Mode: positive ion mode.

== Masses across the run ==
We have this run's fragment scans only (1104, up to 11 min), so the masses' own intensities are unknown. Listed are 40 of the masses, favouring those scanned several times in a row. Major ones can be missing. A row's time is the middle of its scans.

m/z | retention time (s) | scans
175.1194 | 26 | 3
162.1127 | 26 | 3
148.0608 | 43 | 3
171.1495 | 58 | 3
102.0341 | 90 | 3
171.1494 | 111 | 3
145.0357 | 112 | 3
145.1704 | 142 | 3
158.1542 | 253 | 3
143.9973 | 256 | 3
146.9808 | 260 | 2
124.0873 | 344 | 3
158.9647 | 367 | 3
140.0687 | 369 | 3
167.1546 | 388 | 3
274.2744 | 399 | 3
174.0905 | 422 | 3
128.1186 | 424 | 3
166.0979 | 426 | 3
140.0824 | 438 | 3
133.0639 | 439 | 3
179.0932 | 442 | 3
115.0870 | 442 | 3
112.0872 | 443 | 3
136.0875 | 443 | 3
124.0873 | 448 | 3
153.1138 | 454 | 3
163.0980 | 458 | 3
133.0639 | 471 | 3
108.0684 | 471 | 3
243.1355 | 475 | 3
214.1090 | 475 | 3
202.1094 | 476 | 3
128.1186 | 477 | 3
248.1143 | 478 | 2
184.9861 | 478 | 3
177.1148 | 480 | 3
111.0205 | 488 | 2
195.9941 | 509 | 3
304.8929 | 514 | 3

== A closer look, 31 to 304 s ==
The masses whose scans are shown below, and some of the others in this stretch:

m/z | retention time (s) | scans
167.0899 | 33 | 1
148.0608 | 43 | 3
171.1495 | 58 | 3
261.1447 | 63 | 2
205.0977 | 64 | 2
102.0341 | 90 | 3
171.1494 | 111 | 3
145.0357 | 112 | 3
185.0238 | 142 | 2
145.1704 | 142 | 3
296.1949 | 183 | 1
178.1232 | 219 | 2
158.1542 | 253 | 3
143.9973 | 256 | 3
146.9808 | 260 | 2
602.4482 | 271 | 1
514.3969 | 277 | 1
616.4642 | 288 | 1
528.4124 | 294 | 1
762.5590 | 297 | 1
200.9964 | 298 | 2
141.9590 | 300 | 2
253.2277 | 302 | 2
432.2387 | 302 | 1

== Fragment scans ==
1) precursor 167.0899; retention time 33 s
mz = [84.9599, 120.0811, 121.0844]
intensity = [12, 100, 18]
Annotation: Likely Phenylalanine, NC(Cc1ccccc1)C(=O)O (C9H11NO2, [M+H]+). What was isolated is the M+1 isotope of that ion.

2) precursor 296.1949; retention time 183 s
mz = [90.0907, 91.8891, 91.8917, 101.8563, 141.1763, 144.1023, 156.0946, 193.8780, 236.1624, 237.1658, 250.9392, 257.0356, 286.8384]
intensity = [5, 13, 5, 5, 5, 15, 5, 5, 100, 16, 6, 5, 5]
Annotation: Small ions: 144.1023 C7H14NO2+, 90.0907 C4H12NO+.

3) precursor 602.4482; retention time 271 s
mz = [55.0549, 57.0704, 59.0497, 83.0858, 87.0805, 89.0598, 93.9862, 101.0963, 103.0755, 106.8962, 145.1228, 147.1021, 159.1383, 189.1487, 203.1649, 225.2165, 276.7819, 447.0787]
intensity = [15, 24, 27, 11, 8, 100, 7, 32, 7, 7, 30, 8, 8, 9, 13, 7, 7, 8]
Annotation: [M+NH4]+ of C29H60O11; a weak lead is CCCCCOCCOCCOCCOCCOCCOCCOCCOCCOCCOCCOCCCC or something close to it. Class: Organooxygen compounds.
Assigned peaks:
m/z 203.1649 C11H23O3+
m/z 189.1487 C10H21O3+
m/z 159.1383 C9H19O2+
m/z 147.1021 C7H15O3+
m/z 145.1228 C8H17O2+
m/z 103.0755 C5H11O2+
m/z 101.0963 C6H13O+
m/z 89.0598 C4H9O2+
m/z 87.0805 C5H11O+
m/z 83.0858 C6H11+
m/z 59.0497 C3H7O+
m/z 57.0704 C4H9+
m/z 55.0549 C4H7+

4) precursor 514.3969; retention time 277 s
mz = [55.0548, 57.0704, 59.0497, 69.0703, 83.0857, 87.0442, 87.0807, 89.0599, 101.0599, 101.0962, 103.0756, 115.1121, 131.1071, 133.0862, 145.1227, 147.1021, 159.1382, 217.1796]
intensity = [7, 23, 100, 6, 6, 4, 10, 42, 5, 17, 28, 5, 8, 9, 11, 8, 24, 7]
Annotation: Best ion formula, uncertain: C25H56NO9+.
Assigned peaks:
m/z 217.1796 C12H25O3+
m/z 159.1382 C9H19O2+
m/z 147.1021 C7H15O3+
m/z 145.1227 C8H17O2+
m/z 133.0862 C6H13O3+
m/z 131.1071 C7H15O2+
m/z 115.1121 C7H15O+
m/z 103.0756 C5H11O2+
m/z 101.0962 C6H13O+
m/z 101.0599 C5H9O2+
m/z 89.0599 C4H9O2+
m/z 87.0807 C5H11O+
m/z 87.0442 C4H7O2+
m/z 83.0857 C6H11+
m/z 69.0703 C5H9+
m/z 59.0497 C3H7O+
m/z 57.0704 C4H9+
m/z 55.0548 C4H7+

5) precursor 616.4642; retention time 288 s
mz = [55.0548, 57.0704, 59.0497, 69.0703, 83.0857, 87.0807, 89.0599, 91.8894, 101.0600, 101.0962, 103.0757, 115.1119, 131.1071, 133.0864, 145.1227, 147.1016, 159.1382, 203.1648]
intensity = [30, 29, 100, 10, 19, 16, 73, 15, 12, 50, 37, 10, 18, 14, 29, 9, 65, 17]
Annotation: [M+NH4]+ of C30H62O11; a weak lead is CCCCCCCCCCOCCOCCOCCOCCOCCOCCOCCOCCOCCOCCO or something close to it. Class: Organooxygen compounds.
Assigned peaks:
m/z 203.1648 C11H23O3+
m/z 159.1382 C9H19O2+
m/z 147.1016 C7H15O3+
m/z 145.1227 C8H17O2+
m/z 133.0864 C6H13O3+
m/z 131.1071 C7H15O2+
m/z 115.1119 C7H15O+
m/z 103.0757 C5H11O2+
m/z 101.0962 C6H13O+
m/z 101.0600 C5H9O2+
m/z 89.0599 C4H9O2+
m/z 87.0807 C5H11O+
m/z 83.0857 C6H11+
m/z 69.0703 C5H9+
m/z 59.0497 C3H7O+
m/z 57.0704 C4H9+
m/z 55.0548 C4H7+

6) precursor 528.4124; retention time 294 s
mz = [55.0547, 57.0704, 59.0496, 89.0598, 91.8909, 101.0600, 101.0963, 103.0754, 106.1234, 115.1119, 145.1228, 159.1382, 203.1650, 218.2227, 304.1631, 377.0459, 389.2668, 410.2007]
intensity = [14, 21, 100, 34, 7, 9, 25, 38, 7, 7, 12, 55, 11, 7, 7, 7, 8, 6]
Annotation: C26H58NO9+; most likely C26H54O9 as [M+NH4]+. No structure assigned. Class: Organooxygen compounds.
Assigned peaks:
m/z 203.1650 C11H23O3+
m/z 159.1382 C9H19O2+
m/z 145.1228 C8H17O2+
m/z 115.1119 C7H15O+
m/z 103.0754 C5H11O2+
m/z 101.0963 C6H13O+
m/z 101.0600 C5H9O2+
m/z 89.0598 C4H9O2+
m/z 59.0496 C3H7O+
m/z 57.0704 C4H9+
m/z 55.0547 C4H7+

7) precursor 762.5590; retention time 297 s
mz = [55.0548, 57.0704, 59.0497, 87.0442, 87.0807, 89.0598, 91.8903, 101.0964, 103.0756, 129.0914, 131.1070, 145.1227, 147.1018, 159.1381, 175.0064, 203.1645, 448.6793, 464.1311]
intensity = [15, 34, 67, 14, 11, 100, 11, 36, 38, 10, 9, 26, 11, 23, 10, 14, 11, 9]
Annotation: Best ion formula, uncertain: C37H80NO14+. Class: Organooxygen compounds.
Assigned peaks:
m/z 203.1645 C11H23O3+
m/z 159.1381 C9H19O2+
m/z 147.1018 C7H15O3+
m/z 145.1227 C8H17O2+
m/z 131.1070 C7H15O2+
m/z 129.0914 C7H13O2+
m/z 103.0756 C5H11O2+
m/z 101.0964 C6H13O+
m/z 89.0598 C4H9O2+
m/z 87.0807 C5H11O+
m/z 87.0442 C4H7O2+
m/z 59.0497 C3H7O+
m/z 57.0704 C4H9+
m/z 55.0548 C4H7+

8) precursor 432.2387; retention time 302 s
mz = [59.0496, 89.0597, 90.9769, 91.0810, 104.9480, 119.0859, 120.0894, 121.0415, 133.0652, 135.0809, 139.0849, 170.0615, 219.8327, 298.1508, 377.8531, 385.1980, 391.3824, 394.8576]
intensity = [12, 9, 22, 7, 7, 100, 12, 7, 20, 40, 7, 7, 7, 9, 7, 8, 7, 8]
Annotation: Best ion formula, uncertain: C24H34NO6+.
Assigned peaks:
m/z 135.0809 C9H11O+
m/z 133.0652 C9H9O+
m/z 119.0859 C9H11+
m/z 59.0496 C3H7O+

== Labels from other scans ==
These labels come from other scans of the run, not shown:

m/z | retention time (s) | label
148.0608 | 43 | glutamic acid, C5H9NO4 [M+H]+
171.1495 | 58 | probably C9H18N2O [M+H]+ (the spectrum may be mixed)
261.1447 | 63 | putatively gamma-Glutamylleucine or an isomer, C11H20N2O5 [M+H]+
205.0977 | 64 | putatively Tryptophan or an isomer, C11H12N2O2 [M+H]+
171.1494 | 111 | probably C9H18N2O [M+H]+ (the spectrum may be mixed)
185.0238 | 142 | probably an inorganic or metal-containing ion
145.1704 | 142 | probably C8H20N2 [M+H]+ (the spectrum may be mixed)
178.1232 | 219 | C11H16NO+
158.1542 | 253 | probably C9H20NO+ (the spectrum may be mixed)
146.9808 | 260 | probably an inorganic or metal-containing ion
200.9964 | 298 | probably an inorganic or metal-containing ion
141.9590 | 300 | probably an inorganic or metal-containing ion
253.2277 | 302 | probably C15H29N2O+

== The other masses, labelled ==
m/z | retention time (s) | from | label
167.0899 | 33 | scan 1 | perhaps an isotope peak of C9H12NO2+
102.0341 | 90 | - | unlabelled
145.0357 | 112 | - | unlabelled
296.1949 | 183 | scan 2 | unlabelled
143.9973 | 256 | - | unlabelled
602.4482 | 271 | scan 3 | tentatively CCCCCOCCOCCOCCOCCOCCOCCOCCOCCOCCOCCOCCCC or an isomer, C29H60O11 [M+NH4]+, usually a lab contaminant
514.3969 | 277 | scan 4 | tentatively C25H56NO9+
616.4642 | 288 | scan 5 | tentatively CCCCCCCCCCOCCOCCOCCOCCOCCOCCOCCOCCOCCOCCO or an isomer, C30H62O11 [M+NH4]+, usually a lab contaminant
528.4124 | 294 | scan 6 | probably C26H54O9 [M+NH4]+
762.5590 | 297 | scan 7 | tentatively C37H80NO14+
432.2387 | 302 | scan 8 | tentatively C24H34NO6+